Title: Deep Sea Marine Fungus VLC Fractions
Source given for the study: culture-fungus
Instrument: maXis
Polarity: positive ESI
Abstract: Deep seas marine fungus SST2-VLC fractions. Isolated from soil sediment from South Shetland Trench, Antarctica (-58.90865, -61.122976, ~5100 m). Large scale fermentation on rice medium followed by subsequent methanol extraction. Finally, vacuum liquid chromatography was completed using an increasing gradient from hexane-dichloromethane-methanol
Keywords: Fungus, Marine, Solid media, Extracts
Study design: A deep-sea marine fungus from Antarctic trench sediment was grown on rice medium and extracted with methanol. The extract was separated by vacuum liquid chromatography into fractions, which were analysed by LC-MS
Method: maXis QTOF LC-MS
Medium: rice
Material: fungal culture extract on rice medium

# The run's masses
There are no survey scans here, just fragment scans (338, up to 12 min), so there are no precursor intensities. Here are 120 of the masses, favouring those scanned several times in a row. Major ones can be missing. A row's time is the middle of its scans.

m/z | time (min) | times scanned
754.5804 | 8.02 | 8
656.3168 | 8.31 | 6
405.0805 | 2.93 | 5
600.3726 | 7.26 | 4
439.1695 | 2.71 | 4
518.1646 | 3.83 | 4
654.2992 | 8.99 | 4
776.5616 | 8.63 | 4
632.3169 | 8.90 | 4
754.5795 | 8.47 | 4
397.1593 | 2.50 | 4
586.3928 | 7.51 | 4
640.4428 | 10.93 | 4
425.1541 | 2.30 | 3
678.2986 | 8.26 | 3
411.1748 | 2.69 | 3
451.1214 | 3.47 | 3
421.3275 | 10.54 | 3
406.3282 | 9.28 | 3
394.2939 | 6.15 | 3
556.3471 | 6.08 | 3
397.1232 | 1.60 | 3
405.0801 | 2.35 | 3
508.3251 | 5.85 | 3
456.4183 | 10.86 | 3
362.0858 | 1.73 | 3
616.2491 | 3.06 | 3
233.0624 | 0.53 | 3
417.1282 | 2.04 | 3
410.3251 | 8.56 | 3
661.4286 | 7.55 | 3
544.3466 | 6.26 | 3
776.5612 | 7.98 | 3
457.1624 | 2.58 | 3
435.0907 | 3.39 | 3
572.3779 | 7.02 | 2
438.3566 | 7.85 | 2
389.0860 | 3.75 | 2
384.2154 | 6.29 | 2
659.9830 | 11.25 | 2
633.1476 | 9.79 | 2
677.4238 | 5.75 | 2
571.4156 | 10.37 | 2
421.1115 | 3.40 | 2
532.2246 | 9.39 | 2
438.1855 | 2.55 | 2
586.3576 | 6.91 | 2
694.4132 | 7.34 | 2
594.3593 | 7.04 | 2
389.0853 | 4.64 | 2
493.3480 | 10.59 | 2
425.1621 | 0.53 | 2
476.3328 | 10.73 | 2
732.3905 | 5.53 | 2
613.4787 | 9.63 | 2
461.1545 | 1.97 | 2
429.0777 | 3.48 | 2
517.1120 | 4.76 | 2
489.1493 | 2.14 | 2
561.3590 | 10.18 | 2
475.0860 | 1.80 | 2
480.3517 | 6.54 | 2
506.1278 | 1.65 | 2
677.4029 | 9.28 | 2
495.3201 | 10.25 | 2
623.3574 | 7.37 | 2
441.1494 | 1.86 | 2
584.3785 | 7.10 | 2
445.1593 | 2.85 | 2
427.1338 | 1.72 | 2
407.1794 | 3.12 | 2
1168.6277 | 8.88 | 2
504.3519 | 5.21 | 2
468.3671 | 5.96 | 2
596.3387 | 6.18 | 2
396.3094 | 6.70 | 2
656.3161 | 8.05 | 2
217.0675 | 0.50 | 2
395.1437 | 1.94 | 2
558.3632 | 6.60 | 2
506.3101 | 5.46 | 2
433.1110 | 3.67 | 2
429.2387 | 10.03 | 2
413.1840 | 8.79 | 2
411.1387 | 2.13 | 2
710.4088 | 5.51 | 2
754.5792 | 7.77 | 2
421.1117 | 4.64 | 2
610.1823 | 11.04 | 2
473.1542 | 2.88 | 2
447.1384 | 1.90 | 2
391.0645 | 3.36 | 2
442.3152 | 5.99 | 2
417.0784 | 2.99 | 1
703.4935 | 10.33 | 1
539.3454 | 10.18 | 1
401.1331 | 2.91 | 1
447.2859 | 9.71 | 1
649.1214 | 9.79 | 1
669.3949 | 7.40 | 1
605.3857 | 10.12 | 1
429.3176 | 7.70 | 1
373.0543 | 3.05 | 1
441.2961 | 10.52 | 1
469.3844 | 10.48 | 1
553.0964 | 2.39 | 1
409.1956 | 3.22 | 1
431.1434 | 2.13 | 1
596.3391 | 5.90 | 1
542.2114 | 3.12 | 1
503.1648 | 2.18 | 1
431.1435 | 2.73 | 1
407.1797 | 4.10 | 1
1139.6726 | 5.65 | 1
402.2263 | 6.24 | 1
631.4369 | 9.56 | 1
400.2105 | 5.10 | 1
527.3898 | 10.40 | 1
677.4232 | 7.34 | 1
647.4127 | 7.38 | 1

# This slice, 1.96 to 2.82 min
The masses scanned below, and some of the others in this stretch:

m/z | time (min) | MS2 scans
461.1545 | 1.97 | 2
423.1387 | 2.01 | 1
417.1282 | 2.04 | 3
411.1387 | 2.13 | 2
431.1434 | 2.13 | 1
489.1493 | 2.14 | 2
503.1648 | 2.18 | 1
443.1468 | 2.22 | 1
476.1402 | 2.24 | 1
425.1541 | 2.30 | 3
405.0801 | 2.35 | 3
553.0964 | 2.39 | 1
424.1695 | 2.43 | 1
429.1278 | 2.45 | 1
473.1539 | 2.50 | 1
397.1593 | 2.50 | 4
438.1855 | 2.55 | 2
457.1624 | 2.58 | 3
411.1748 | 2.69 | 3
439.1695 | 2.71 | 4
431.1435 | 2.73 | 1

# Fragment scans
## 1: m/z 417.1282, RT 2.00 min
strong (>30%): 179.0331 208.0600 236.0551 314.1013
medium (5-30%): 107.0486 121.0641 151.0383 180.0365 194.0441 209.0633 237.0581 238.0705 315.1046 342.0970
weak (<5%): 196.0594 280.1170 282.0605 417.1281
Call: Ion C20H21N2O8+, likely [M+H]+ of C20H20N2O8; structure open. Class: Carboxylic acids and derivatives.
Peak assignments:
- 417.1281: C20H21N2O8+ precursor
- 342.0970: C18H16NO6+ loss of C2H5NO2
- 314.1013: C17H16NO5+
- 282.0605: C12H12NO7+
- 280.1170: C14H18NO5+
- 238.0705: C11H12NO5+
- 236.0551: C11H10NO5+
- 208.0600: C10H10NO4+
- 196.0594: C9H10NO4+
- 194.0441: C9H8NO4+
- 179.0331: C9H7O4+
- 151.0383: C8H7O3+
- 121.0641: C8H9O+
- 107.0486: C7H7O+

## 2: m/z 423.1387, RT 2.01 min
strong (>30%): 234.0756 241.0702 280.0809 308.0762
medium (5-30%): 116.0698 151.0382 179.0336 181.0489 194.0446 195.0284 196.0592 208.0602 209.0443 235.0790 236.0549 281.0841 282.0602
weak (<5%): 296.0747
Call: Formula candidates: C19H23N2O9+, score 0.75. If right, neutral C19H22N2O9, [M+H]+. Under C19H23N2O9+: peaks explained: 308.0762 C14H14NO7+, 296.0747 C13H14NO7+, 282.0602 C12H12NO7+, 280.0809 C13H14NO6+, 241.0702 C11H13O6+, 236.0549 C11H10NO5+, 234.0756 C12H12NO4+, 209.0443 C10H9O5+, 208.0602 C10H10NO4+, 196.0592 C9H10NO4+, 195.0284 C9H7O5+, 194.0446 C9H8NO4+, 181.0489 C9H9O4+, 179.0336 C9H7O4+, 151.0382 C8H7O3+, 116.0698 C5H10NO2+.

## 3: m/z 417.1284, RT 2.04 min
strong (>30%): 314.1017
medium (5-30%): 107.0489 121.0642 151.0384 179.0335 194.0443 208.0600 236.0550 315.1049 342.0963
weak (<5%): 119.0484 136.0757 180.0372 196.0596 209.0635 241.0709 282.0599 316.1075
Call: Ion C20H21N2O8+, likely [M+H]+ of C20H20N2O8; structure open. Class: Carboxylic acids and derivatives.
Peak assignments:
- 342.0963: C18H16NO6+ loss of C2H5NO2
- 314.1017: C17H16NO5+
- 236.0550: C11H10NO5+
- 208.0600: C10H10NO4+
- 196.0596: C9H10NO4+
- 194.0443: C9H8NO4+
- 179.0335: C9H7O4+
- 151.0384: C8H7O3+
- 121.0642: C8H9O+
- 107.0489: C7H7O+

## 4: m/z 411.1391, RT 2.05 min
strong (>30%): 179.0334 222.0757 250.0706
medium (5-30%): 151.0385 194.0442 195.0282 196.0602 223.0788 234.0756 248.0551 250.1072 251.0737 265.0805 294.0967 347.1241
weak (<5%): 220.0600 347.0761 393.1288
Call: Ion C18H23N2O9+, likely [M+H]+ of C18H22N2O9; structure open. A better scan would help confirm this.
Peak assignments:
- 393.1288: C18H21N2O8+ loss of H2O
- 294.0967: C14H16NO6+
- 265.0805: C12H13N2O5+
- 250.1072: C13H16NO4+
- 250.0706: C12H12NO5+
- 248.0551: C12H10NO5+
- 234.0756: C12H12NO4+
- 222.0757: C11H12NO4+
- 220.0600: C11H10NO4+
- 196.0602: C9H10NO4+
- 195.0282: C9H7O5+
- 194.0442: C9H8NO4+
- 179.0334: C9H7O4+
- 151.0385: C8H7O3+

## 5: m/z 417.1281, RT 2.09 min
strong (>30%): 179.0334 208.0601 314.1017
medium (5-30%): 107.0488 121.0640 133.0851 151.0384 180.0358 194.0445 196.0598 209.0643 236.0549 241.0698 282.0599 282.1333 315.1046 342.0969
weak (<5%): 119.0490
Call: Ion C20H21N2O8+, likely [M+H]+ of C20H20N2O8; structure open. Class: Carboxylic acids and derivatives.
Peak assignments:
- 342.0969: C18H16NO6+ loss of C2H5NO2
- 314.1017: C17H16NO5+
- 282.0599: C12H12NO7+
- 241.0698: C11H13O6+
- 236.0549: C11H10NO5+
- 208.0601: C10H10NO4+
- 196.0598: C9H10NO4+
- 194.0445: C9H8NO4+
- 179.0334: C9H7O4+
- 151.0384: C8H7O3+
- 133.0851: C6H13O3+
- 121.0640: C8H9O+
- 119.0490: C8H7O+
- 107.0488: C7H7O+

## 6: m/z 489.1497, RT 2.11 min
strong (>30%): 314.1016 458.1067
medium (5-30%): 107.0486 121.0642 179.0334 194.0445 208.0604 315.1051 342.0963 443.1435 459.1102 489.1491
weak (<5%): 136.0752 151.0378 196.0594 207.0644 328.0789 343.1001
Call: Ion C23H25N2O10+, likely [M+H]+ of C23H24N2O10; structure open.
Peak assignments:
- 489.1491: C23H25N2O10+ precursor
- 458.1067: C22H20NO10+ loss of CH5N
- 443.1435: C22H23N2O8+ loss of CH2O2
- 342.0963: C18H16NO6+
- 314.1016: C17H16NO5+
- 208.0604: C10H10NO4+
- 207.0644: C11H11O4+
- 196.0594: C9H10NO4+
- 194.0445: C9H8NO4+
- 179.0334: C9H7O4+
- 151.0378: C8H7O3+
- 136.0752: C8H10NO+
- 121.0642: C8H9O+
- 107.0486: C7H7O+

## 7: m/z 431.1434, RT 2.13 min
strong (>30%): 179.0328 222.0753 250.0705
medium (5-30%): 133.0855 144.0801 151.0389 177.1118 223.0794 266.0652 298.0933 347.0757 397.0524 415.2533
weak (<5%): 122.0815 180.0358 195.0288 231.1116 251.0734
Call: Best ion formula, uncertain: C21H23N2O8+.
Peak assignments:
- 347.0757: C17H15O8+ loss of C4H8N2
- 266.0652: C12H12NO6+
- 250.0705: C12H12NO5+
- 231.1116: C13H15N2O2+
- 222.0753: C11H12NO4+
- 179.0328: C9H7O4+
- 151.0389: C8H7O3+
- 144.0801: C10H10N+
- 133.0855: C6H13O3+
- 122.0815: C4H12NO3+

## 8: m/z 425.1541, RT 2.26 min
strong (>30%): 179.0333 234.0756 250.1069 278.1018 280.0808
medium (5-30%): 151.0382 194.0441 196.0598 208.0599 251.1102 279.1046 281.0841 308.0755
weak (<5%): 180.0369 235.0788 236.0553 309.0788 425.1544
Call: Ion C19H25N2O9+, likely [M+H]+ of C19H24N2O9; structure open.
Peak assignments:
- 425.1544: C19H25N2O9+ precursor
- 308.0755: C14H14NO7+
- 280.0808: C13H14NO6+
- 278.1018: C14H16NO5+
- 250.1069: C13H16NO4+
- 234.0756: C12H12NO4+
- 208.0599: C10H10NO4+
- 196.0598: C9H10NO4+
- 194.0441: C9H8NO4+
- 179.0333: C9H7O4+
- 151.0382: C8H7O3+

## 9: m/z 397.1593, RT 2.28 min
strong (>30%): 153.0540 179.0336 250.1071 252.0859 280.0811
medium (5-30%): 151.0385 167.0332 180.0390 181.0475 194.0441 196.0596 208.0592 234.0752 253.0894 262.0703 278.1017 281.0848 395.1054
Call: Ion C18H25N2O8+, likely [M+H]+ of C18H24N2O8; structure open.
Peak assignments:
- 280.0811: C13H14NO6+
- 278.1017: C14H16NO5+
- 262.0703: C13H12NO5+
- 252.0859: C12H14NO5+
- 250.1071: C13H16NO4+
- 234.0752: C12H12NO4+
- 208.0592: C10H10NO4+
- 196.0596: C9H10NO4+
- 194.0441: C9H8NO4+
- 179.0336: C9H7O4+
- 167.0332: C8H7O4+
- 153.0540: C8H9O3+
- 151.0385: C8H7O3+

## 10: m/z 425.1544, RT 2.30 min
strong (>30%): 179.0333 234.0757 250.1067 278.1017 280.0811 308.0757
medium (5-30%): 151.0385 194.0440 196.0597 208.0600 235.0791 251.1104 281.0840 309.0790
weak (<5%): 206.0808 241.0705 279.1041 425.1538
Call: Ion C19H25N2O9+, likely [M+H]+ of C19H24N2O9; structure open.
Peak assignments:
- 425.1538: C19H25N2O9+ precursor
- 308.0757: C14H14NO7+
- 280.0811: C13H14NO6+
- 278.1017: C14H16NO5+
- 250.1067: C13H16NO4+
- 234.0757: C12H12NO4+
- 208.0600: C10H10NO4+
- 196.0597: C9H10NO4+
- 194.0440: C9H8NO4+
- 179.0333: C9H7O4+
- 151.0385: C8H7O3+

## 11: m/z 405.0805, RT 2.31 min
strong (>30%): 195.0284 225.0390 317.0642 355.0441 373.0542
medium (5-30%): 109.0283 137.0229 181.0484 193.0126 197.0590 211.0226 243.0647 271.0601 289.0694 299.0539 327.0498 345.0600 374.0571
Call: Ion C19H17O10+, likely [M+H]+ of C19H16O10; structure open.
Peak assignments:
- 373.0542: C18H13O9+ loss of CH4O
- 355.0441: C18H11O8+
- 345.0600: C17H13O8+ loss of C2H4O2
- 327.0498: C17H11O7+ loss of C2H6O3
- 317.0642: C16H13O7+ loss of C3H4O3
- 299.0539: C16H11O6+
- 289.0694: C15H13O6+
- 271.0601: C15H11O5+
- 243.0647: C14H11O4+
- 225.0390: C10H9O6+
- 211.0226: C9H7O6+
- 197.0590: C13H9O2+
- 195.0284: C9H7O5+
- 193.0126: C9H5O5+
- 181.0484: C9H9O4+
- 137.0229: C7H5O3+
- 109.0283: C6H5O2+

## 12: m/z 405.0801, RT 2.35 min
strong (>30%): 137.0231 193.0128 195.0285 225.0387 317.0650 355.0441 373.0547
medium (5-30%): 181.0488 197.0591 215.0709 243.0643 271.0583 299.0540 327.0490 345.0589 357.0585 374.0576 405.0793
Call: Ion C19H17O10+, likely [M+H]+ of C19H16O10; structure open.
Peak assignments:
- 405.0793: C19H17O10+ precursor
- 373.0547: C18H13O9+ loss of CH4O
- 357.0585: C18H13O8+ loss of CH4O2
- 355.0441: C18H11O8+
- 345.0589: C17H13O8+ loss of C2H4O2
- 327.0490: C17H11O7+ loss of C2H6O3
- 317.0650: C16H13O7+ loss of C3H4O3
- 299.0540: C16H11O6+
- 271.0583: C15H11O5+
- 243.0643: C14H11O4+
- 225.0387: C10H9O6+
- 197.0591: C13H9O2+
- 195.0285: C9H7O5+
- 193.0128: C9H5O5+
- 181.0488: C9H9O4+
- 137.0231: C7H5O3+

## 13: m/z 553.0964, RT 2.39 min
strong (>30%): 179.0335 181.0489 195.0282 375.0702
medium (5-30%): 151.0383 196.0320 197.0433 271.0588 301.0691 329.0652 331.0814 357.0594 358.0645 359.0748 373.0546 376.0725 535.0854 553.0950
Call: Precursor loses H2O to 535.0854. Formula candidates: C28H25O8S2+, score 0.15.

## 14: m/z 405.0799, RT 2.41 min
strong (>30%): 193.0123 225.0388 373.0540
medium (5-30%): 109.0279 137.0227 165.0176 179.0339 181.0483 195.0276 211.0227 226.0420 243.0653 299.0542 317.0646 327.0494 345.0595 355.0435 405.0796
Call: Ion C19H17O10+, likely [M+H]+ of C19H16O10; structure open.
Peak assignments:
- 405.0796: C19H17O10+ precursor
- 373.0540: C18H13O9+ loss of CH4O
- 355.0435: C18H11O8+
- 345.0595: C17H13O8+ loss of C2H4O2
- 327.0494: C17H11O7+ loss of C2H6O3
- 317.0646: C16H13O7+ loss of C3H4O3
- 299.0542: C16H11O6+
- 243.0653: C14H11O4+
- 225.0388: C10H9O6+
- 211.0227: C9H7O6+
- 195.0276: C9H7O5+
- 193.0123: C9H5O5+
- 181.0483: C9H9O4+
- 179.0339: C9H7O4+
- 165.0176: C8H5O4+
- 137.0227: C7H5O3+
- 109.0279: C6H5O2+

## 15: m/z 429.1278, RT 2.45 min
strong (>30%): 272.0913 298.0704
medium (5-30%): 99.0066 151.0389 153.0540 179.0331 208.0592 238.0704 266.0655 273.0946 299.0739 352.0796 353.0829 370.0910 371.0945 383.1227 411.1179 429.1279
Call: Best ion formula, uncertain: C21H21N2O8+.
Peak assignments:
- 429.1279: C21H21N2O8+ precursor
- 411.1179: C21H19N2O7+ loss of H2O
- 383.1227: C20H19N2O6+ loss of CH2O2
- 370.0910: C19H16NO7+ loss of C2H5NO
- 352.0796: C19H14NO6+ loss of C2H7NO2
- 298.0704: C16H12NO5+
- 272.0913: C15H14NO4+
- 266.0655: C12H12NO6+
- 238.0704: C11H12NO5+
- 208.0592: C10H10NO4+
- 179.0331: C9H7O4+
- 153.0540: C8H9O3+
- 151.0389: C8H7O3+
- 99.0066: C4H3O3+

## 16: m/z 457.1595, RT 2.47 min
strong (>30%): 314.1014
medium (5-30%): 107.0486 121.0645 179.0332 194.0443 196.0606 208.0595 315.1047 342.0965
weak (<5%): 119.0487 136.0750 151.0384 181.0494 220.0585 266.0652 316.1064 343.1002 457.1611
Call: Fragments with one fitting formula: 121.0645 C8H9O+, 107.0486 C7H7O+.

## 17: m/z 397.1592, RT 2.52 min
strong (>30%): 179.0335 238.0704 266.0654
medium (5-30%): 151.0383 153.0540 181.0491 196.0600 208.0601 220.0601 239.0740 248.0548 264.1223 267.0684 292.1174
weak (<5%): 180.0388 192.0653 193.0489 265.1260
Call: Ion C18H25N2O8+, likely [M+H]+ of C18H24N2O8; structure open. Class: Carboxylic acids and derivatives.
Peak assignments:
- 292.1174: C15H18NO5+
- 266.0654: C12H12NO6+
- 264.1223: C14H18NO4+
- 248.0548: C12H10NO5+
- 238.0704: C11H12NO5+
- 220.0601: C11H10NO4+
- 208.0601: C10H10NO4+
- 196.0600: C9H10NO4+
- 192.0653: C10H10NO3+
- 181.0491: C9H9O4+
- 179.0335: C9H7O4+
- 153.0540: C8H9O3+
- 151.0383: C8H7O3+

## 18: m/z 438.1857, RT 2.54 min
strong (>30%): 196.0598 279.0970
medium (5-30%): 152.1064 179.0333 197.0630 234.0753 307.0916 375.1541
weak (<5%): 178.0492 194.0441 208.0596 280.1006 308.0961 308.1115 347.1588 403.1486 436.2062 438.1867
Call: Best ion formula, uncertain: C20H28N3O8+.
Peak assignments:
- 438.1867: C20H28N3O8+ precursor
- 375.1541: C19H23N2O6+ loss of CH5NO2
- 307.0916: C14H15N2O6+
- 279.0970: C13H15N2O5+
- 234.0753: C12H12NO4+
- 196.0598: C9H10NO4+
- 179.0333: C9H7O4+
- 152.1064: C9H14NO+

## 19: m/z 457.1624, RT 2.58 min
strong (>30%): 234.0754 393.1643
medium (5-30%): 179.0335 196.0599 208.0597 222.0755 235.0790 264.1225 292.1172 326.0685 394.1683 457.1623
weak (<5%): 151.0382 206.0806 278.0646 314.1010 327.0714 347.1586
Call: Likely metal adduct ion.

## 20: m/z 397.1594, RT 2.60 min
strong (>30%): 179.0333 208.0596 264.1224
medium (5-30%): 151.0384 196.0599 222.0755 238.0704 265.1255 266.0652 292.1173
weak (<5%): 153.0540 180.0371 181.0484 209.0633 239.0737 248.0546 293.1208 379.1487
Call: Ion C18H25N2O8+, likely [M+H]+ of C18H24N2O8; structure open. Class: Carboxylic acids and derivatives.
Peak assignments:
- 292.1173: C15H18NO5+
- 266.0652: C12H12NO6+
- 264.1224: C14H18NO4+
- 238.0704: C11H12NO5+
- 222.0755: C11H12NO4+
- 208.0596: C10H10NO4+
- 196.0599: C9H10NO4+
- 179.0333: C9H7O4+
- 151.0384: C8H7O3+

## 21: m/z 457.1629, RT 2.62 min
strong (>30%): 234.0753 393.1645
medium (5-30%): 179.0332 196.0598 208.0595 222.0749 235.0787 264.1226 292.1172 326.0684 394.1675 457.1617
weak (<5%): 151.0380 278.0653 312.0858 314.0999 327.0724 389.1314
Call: Likely metal adduct ion.

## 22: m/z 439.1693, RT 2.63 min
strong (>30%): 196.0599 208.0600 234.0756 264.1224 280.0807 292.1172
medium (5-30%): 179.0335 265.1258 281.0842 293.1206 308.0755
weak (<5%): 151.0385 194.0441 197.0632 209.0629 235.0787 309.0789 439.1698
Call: Ion C20H27N2O9+, likely [M+H]+ of C20H26N2O9; structure open. Class: Carboxylic acids and derivatives.
Peak assignments:
- 439.1698: C20H27N2O9+ precursor
- 308.0755: C14H14NO7+
- 292.1172: C15H18NO5+
- 280.0807: C13H14NO6+
- 264.1224: C14H18NO4+
- 234.0756: C12H12NO4+
- 208.0600: C10H10NO4+
- 196.0599: C9H10NO4+
- 179.0335: C9H7O4+

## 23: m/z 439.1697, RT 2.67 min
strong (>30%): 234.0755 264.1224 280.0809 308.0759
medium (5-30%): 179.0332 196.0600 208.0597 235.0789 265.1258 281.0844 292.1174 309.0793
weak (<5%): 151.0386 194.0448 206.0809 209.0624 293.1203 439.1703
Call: Ion C20H27N2O9+, likely [M+H]+ of C20H26N2O9; structure open. Class: Carboxylic acids and derivatives.
Peak assignments:
- 439.1703: C20H27N2O9+ precursor
- 308.0759: C14H14NO7+
- 292.1174: C15H18NO5+
- 280.0809: C13H14NO6+
- 264.1224: C14H18NO4+
- 234.0755: C12H12NO4+
- 208.0597: C10H10NO4+
- 196.0600: C9H10NO4+
- 179.0332: C9H7O4+

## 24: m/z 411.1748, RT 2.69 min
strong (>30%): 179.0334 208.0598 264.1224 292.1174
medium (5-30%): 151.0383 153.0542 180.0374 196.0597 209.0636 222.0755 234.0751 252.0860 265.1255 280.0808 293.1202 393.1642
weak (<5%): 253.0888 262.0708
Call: Ion C19H27N2O8+, likely [M+H]+ of C19H26N2O8; structure open. Class: Carboxylic acids and derivatives.
Peak assignments:
- 393.1642: C19H25N2O7+ loss of H2O
- 292.1174: C15H18NO5+
- 280.0808: C13H14NO6+
- 264.1224: C14H18NO4+
- 252.0860: C12H14NO5+
- 234.0751: C12H12NO4+
- 222.0755: C11H12NO4+
- 208.0598: C10H10NO4+
- 196.0597: C9H10NO4+
- 179.0334: C9H7O4+
- 153.0542: C8H9O3+
- 151.0383: C8H7O3+

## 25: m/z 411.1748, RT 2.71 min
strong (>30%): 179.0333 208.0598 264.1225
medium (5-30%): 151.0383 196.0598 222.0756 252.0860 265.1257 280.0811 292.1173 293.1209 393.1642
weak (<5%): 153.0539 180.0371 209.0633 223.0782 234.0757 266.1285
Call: Ion C19H27N2O8+, likely [M+H]+ of C19H26N2O8; structure open. Class: Carboxylic acids and derivatives.
Peak assignments:
- 393.1642: C19H25N2O7+ loss of H2O
- 292.1173: C15H18NO5+
- 280.0811: C13H14NO6+
- 264.1225: C14H18NO4+
- 252.0860: C12H14NO5+
- 222.0756: C11H12NO4+
- 208.0598: C10H10NO4+
- 196.0598: C9H10NO4+
- 179.0333: C9H7O4+
- 153.0539: C8H9O3+
- 151.0383: C8H7O3+

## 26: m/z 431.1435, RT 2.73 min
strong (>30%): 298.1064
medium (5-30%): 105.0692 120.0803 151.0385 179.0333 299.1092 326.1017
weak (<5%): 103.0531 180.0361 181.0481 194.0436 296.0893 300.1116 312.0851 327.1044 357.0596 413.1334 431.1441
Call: Best ion formula, uncertain: C21H23N2O8+.
Peak assignments:
- 431.1441: C21H23N2O8+ precursor
- 326.1017: C18H16NO5+
- 298.1064: C17H16NO4+
- 179.0333: C9H7O4+
- 151.0385: C8H7O3+
- 120.0803: C8H10N+
- 105.0692: C8H9+

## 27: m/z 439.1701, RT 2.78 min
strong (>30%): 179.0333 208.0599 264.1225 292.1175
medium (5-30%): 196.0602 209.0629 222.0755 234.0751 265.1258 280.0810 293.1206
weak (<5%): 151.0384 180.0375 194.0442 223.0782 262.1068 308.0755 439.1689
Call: Ion C20H27N2O9+, likely [M+H]+ of C20H26N2O9; structure open.
Peak assignments:
- 439.1689: C20H27N2O9+ precursor
- 292.1175: C15H18NO5+
- 280.0810: C13H14NO6+
- 264.1225: C14H18NO4+
- 234.0751: C12H12NO4+
- 222.0755: C11H12NO4+
- 208.0599: C10H10NO4+
- 196.0602: C9H10NO4+
- 179.0333: C9H7O4+

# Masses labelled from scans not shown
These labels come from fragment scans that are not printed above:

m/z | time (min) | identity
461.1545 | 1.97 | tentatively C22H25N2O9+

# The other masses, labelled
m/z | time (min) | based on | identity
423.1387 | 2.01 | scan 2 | unknown
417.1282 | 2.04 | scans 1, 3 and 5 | probably C20H20N2O8 [M+H]+
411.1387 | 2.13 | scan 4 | probably C18H22N2O9 [M+H]+
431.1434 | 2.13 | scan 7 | tentatively C21H23N2O8+
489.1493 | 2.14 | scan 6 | probably C23H24N2O10 [M+H]+
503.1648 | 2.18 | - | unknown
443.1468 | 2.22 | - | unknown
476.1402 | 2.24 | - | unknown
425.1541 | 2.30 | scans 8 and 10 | probably C19H24N2O9 [M+H]+
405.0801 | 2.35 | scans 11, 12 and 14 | probably C19H16O10 [M+H]+
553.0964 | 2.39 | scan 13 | unknown
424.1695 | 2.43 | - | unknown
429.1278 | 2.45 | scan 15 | tentatively C21H21N2O8+
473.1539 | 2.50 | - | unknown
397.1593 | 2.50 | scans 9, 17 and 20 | probably C18H24N2O8 [M+H]+
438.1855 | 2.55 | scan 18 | tentatively C20H28N3O8+
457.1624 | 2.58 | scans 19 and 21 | probably a metal adduct ion
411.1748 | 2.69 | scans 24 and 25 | probably C19H26N2O8 [M+H]+
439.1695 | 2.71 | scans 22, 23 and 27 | probably C20H26N2O9 [M+H]+
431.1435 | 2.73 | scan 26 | tentatively C21H23N2O8+